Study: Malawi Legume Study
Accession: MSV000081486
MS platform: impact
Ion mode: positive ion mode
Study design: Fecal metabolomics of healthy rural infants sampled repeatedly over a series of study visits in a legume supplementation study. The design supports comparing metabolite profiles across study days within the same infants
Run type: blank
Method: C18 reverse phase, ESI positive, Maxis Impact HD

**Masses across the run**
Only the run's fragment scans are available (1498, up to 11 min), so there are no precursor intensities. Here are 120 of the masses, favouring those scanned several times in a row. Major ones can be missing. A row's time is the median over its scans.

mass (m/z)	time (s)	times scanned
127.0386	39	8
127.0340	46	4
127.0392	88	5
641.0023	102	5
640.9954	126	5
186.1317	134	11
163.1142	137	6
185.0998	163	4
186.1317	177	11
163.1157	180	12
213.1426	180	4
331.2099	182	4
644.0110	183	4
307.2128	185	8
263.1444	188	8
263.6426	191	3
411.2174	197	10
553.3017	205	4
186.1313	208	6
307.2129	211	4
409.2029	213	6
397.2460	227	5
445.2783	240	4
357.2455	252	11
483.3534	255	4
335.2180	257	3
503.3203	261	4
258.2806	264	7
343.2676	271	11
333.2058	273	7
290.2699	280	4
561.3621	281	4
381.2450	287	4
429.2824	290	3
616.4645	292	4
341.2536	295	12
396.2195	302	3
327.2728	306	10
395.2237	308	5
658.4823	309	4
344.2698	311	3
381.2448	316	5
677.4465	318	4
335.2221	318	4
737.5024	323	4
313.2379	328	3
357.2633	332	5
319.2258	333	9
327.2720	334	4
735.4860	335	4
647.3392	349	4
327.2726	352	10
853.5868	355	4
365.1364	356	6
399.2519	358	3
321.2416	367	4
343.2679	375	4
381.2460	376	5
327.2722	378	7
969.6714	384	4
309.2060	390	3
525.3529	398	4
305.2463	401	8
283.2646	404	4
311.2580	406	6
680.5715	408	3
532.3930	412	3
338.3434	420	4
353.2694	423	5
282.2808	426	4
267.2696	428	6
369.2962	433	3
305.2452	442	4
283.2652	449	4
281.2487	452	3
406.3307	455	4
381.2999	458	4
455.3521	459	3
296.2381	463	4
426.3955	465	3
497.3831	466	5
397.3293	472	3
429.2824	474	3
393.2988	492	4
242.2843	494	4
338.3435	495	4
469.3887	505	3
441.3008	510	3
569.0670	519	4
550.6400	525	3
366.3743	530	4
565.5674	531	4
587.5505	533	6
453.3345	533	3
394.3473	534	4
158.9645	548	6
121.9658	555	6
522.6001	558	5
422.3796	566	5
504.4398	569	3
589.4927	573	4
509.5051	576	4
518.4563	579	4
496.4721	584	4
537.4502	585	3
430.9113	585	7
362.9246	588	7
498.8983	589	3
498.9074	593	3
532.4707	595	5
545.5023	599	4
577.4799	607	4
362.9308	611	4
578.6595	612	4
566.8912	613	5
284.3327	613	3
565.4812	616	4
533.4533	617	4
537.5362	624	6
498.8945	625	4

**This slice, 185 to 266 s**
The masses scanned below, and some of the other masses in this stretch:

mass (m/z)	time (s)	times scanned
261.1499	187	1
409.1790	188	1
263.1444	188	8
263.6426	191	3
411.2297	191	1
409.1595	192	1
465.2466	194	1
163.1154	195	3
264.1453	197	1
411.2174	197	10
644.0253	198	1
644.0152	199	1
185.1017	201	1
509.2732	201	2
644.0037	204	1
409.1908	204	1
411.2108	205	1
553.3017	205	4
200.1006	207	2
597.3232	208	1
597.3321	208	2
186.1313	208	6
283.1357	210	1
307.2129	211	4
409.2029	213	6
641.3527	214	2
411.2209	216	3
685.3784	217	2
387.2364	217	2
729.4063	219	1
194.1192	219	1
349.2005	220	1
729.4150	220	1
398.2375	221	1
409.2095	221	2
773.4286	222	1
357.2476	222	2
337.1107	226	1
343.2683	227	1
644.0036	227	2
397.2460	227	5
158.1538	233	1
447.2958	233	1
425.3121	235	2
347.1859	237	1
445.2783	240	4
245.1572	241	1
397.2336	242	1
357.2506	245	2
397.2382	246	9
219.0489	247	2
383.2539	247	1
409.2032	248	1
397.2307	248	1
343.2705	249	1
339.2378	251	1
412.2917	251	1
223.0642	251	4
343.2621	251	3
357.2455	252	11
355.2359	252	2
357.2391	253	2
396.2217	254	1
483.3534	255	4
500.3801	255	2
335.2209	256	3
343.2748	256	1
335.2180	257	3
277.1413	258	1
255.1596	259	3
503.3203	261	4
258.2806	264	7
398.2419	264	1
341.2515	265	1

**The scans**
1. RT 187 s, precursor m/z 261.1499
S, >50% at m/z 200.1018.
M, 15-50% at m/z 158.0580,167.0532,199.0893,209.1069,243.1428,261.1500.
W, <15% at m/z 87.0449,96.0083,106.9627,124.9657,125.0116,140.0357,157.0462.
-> By mass alone: 87.0449 C4H7O2+.

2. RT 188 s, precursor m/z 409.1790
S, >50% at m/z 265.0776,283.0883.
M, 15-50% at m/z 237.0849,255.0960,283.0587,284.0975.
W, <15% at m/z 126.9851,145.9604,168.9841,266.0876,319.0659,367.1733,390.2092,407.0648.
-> Best ion formula, uncertain: C21H22FN6O2+.

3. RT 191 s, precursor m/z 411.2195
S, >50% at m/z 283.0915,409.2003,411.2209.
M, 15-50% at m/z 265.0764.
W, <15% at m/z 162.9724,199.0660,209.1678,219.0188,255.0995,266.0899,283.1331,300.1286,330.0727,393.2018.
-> Best ion formula, uncertain: C23H28FN4O2+.

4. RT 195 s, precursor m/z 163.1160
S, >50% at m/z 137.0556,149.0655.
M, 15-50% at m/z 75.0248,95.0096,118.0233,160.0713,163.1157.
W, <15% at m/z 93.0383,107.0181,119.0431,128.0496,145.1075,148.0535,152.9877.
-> Not annotated.

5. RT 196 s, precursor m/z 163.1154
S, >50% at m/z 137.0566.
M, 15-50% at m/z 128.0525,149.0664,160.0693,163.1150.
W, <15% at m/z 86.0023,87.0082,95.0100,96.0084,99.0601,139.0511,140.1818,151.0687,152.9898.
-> Not annotated.

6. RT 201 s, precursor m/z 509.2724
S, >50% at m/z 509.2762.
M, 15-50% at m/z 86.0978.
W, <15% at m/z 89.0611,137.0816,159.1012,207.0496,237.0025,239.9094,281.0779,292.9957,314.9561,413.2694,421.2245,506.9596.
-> By mass alone: 86.0978 C5H12N+. Possible markers: 86.0978 (leucine or isoleucine immonium).

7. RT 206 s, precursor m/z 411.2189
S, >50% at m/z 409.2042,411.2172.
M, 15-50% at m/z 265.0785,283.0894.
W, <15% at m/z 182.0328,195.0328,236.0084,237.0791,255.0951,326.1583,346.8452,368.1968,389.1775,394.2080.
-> Best ion formula, uncertain: C23H28FN4O2+. Confidence 0.58.
Ranked candidates for C23H27FN4O2 [M+H]+:
  CCC(C)NC1CN(C(=O)c2cc(CC3=NNC(O)c4ccccc43)ccc2F)C1, p=0.10
  Cc1[nH]c(C=C2C(=O)Nc3ccc(F)cc32)c(C)c1C(=O)NCCCN1CCCC1 (in silico), p=0.05
  not listed, p=0.85
Peak assignments:
  411.2172: C23H28FN4O2+ precursor
  283.0894: C16H12FN2O2+ loss of C7H16N2
  265.0785: C16H10FN2O+ loss of C7H18N2O
  195.0328: C7H4FN4O2+

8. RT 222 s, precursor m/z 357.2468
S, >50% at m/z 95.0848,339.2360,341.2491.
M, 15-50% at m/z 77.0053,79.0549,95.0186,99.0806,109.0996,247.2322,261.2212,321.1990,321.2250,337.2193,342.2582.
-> Mass differences fit H2O to 339.2360, 2 H2O to 321.2250. By mass alone: 79.0549 C6H7+. Candidate ion formulas, none certain: C20H37O3S+, score 0.36.

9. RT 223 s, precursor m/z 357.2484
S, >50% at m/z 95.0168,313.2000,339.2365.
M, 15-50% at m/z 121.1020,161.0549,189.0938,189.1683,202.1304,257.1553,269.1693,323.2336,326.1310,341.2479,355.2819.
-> Mass differences fit H2O to 339.2365. By mass alone: 121.1020 C9H13+.

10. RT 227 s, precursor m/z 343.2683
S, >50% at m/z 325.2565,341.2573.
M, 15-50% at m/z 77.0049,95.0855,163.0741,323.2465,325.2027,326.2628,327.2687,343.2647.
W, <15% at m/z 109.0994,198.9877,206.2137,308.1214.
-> Mass differences fit H2O to 325.2565. By mass alone: 95.0855 C7H11+.

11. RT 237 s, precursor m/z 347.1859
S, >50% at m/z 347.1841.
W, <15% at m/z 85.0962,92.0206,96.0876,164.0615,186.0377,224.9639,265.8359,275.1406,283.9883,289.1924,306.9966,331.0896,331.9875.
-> Best ion formula, uncertain: C20H27O5+.

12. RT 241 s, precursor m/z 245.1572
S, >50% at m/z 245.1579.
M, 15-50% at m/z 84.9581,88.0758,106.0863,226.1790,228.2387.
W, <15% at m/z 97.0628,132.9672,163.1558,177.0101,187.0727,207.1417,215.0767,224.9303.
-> By mass alone: 163.1558 C6H19N4O+, 106.0863 C4H12NO2+, 88.0758 C4H10NO+.

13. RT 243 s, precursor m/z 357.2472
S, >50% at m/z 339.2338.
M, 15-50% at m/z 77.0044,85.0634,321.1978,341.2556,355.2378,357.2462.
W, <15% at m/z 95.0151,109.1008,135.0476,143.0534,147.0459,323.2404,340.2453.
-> By mass alone: 109.1008 C8H13+. Candidate ion formulas, none certain: C20H37O3S+, score 0.14.

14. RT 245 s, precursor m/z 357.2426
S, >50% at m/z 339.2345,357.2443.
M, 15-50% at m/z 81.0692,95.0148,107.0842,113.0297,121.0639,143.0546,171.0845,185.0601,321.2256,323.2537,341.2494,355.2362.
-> Composition C23H33O3+; not identified further. Much of the strong signal is not assigned to this ion.

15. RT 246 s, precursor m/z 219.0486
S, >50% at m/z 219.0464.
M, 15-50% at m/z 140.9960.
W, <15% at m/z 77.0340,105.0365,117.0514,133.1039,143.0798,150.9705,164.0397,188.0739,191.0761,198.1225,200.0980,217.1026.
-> Best ion formula, uncertain: C12H11O2S+.

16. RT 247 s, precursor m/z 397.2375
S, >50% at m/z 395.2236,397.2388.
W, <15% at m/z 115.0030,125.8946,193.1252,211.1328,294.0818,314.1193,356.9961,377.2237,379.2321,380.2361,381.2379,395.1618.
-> Candidate ion formulas, none certain: C25H33O4+, score 0.46.

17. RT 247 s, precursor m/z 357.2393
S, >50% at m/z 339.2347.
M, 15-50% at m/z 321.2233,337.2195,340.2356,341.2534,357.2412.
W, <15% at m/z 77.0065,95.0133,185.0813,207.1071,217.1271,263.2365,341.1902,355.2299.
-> By mass alone: 95.0133 C5H3O2+.

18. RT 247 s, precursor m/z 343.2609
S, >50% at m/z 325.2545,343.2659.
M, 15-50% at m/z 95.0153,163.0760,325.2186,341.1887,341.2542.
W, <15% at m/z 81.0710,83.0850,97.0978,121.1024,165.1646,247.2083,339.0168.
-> Best ion formula, uncertain: C23H35O2+. This scan alone may not settle the call. Confidence 0.68.
Peak assignments:
  343.2659: C23H35O2+ precursor
  325.2545: C23H33O+ loss of H2O
  165.1646: C12H21+ loss of C11H14O2
  163.0760: C10H11O2+ loss of C13H24
  121.1024: C9H13+
  83.0850: C6H11+
  81.0710: C6H9+

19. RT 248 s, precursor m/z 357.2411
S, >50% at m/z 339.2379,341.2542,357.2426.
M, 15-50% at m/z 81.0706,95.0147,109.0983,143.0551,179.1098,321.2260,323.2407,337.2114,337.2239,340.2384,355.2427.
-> Best ion formula, uncertain: C23H33O3+. This scan alone may not settle the call. Much of the strong signal is not assigned to this ion.

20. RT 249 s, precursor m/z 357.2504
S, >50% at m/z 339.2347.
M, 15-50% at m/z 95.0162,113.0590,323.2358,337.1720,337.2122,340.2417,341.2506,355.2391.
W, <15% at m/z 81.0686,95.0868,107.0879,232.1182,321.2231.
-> By mass alone: 95.0868 C7H11+.

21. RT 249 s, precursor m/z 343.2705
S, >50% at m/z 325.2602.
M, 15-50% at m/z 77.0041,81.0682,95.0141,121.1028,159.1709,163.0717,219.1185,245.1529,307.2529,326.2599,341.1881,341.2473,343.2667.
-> Mass differences fit H2O to 325.2602.

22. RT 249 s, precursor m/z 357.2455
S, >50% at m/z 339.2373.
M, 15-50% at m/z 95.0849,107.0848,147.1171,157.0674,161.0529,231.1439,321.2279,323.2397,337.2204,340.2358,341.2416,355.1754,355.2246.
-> Best ion formula, uncertain: C23H33O3+. This scan alone may not settle the call.

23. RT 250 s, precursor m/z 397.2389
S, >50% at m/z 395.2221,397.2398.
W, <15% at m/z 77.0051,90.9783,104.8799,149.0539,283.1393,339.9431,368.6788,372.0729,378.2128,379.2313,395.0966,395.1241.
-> Best ion formula, uncertain: C26H29N4+.

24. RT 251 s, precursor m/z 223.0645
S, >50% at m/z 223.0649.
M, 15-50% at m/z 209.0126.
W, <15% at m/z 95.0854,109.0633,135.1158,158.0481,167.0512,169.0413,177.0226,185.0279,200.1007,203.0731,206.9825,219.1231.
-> Mass differences fit C2H6O to 177.0226. By mass alone: 95.0854 C7H11+.

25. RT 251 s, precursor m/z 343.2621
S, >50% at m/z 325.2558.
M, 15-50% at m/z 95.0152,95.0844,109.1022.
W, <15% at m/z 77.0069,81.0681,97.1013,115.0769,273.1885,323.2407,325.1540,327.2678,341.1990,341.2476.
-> Best ion formula, uncertain: C23H35O2+.

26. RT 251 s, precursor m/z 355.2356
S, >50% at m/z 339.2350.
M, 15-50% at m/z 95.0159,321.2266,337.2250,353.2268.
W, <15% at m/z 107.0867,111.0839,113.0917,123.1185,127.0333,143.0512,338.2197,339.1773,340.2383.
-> Mass differences fit H2O to 337.2250. By mass alone: 107.0867 C8H11+.

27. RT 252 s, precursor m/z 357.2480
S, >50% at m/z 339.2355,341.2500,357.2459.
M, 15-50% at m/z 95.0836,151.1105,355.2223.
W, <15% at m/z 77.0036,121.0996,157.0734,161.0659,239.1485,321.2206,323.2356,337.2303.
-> Mass differences fit H2O to 339.2355. Candidate ion formulas, none certain: C20H37O3S+, score 0.15.

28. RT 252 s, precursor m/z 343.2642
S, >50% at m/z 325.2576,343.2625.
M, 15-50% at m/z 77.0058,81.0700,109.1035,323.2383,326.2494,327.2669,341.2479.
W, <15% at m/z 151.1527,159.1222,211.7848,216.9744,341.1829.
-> Best ion formula, uncertain: C23H35O2+.

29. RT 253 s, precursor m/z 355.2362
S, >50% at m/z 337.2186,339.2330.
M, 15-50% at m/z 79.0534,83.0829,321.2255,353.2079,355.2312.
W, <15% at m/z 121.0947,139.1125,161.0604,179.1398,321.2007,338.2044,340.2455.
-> By mass alone: 139.1125 C9H15O+.

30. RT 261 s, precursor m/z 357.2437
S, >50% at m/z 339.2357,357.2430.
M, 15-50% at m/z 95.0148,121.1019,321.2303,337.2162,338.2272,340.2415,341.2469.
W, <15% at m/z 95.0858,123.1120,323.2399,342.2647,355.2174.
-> Best ion formula, uncertain: C23H33O3+.

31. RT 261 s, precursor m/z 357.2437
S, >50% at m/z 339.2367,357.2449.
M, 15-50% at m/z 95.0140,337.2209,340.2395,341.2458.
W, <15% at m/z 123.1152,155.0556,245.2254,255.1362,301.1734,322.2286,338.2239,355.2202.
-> Best ion formula, uncertain: C23H33O3+. This scan alone may not settle the call.

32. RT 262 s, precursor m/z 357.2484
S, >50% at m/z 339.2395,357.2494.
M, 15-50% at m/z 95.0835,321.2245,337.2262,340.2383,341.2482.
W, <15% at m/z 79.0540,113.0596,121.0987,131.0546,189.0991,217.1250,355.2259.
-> Mass differences fit H2O to 339.2395. By mass alone: 79.0540 C6H7+.

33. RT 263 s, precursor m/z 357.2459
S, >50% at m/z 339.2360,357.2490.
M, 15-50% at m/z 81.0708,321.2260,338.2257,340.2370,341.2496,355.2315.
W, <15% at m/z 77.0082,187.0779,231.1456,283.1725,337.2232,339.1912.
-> Mass differences fit H2O to 339.2360, 2 H2O to 321.2260. By mass alone: 81.0708 C6H9+. Candidate ion formulas, none certain: C20H37O3S+, score 0.43.

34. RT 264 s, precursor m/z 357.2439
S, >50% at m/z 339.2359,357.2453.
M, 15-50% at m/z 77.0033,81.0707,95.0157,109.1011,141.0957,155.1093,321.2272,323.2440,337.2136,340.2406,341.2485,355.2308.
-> Best ion formula, uncertain: C23H33O3+.

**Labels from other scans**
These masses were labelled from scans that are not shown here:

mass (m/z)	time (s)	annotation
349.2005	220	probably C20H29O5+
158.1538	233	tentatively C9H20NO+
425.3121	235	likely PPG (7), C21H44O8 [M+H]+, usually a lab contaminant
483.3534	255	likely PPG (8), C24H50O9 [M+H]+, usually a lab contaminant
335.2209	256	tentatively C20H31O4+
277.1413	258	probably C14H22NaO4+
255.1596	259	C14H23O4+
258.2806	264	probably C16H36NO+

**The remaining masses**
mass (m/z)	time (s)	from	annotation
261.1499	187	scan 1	not assigned
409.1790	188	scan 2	tentatively C21H22FN6O2+
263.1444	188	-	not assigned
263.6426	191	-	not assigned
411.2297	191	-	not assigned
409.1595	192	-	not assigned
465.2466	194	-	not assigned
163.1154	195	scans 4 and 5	not assigned
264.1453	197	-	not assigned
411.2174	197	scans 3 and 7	tentatively C23H28FN4O2+
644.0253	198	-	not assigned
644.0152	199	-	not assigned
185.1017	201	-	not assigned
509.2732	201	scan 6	not assigned
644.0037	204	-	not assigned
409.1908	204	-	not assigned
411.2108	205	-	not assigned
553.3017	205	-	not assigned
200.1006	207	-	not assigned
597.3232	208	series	probably a PEG-type polymer or detergent, one of a series 44.026 Da apart in neutral mass
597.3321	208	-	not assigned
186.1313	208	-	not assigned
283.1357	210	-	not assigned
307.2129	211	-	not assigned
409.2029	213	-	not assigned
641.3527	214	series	probably a PEG-type polymer or detergent, one of a series 44.026 Da apart in neutral mass
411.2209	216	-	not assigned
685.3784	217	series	probably a PEG-type polymer or detergent, one of a series 44.026 Da apart in neutral mass
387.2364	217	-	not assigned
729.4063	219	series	probably a PEG-type polymer or detergent, one of a series 44.026 Da apart in neutral mass
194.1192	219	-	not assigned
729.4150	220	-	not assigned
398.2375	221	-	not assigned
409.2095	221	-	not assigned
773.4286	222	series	probably a PEG-type polymer or detergent, one of a series 44.026 Da apart in neutral mass
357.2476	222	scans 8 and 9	not assigned
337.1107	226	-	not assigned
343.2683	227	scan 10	not assigned
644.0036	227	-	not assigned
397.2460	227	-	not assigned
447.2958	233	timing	probably [M+Na]+ of the molecule that gives 425.3121 (likely PPG (7)), usually a lab contaminant
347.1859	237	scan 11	tentatively C20H27O5+
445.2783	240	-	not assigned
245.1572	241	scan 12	not assigned
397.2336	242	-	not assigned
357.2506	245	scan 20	not assigned
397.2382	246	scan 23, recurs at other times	tentatively C26H29N4+ (perhaps background, or a peak's tail)
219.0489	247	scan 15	tentatively C12H11O2S+
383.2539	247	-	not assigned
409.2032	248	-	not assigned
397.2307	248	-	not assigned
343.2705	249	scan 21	not assigned
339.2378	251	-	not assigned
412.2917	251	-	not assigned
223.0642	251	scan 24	not assigned
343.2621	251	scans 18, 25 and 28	tentatively C23H35O2+
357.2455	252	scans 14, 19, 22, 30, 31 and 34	probably C23H33O3+ (the spectrum may be mixed)
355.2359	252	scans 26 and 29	not assigned
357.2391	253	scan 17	not assigned
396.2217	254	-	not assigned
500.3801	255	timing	probably [M+NH4]+ of the molecule that gives 483.3534 (likely PPG (8)), usually a lab contaminant
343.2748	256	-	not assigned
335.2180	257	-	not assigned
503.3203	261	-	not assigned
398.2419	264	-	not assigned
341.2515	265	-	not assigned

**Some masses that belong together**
- At 235 s, 2 masses probably come from one molecule, likely PPG (7) (C21H44O8), usually a lab contaminant: 425.3121 [M+H]+ and 447.2958 [M+Na]+.
- At 255 s, 2 masses probably come from one molecule, likely PPG (8) (C24H50O9), usually a lab contaminant: 483.3534 [M+H]+ and 500.3801 [M+NH4]+.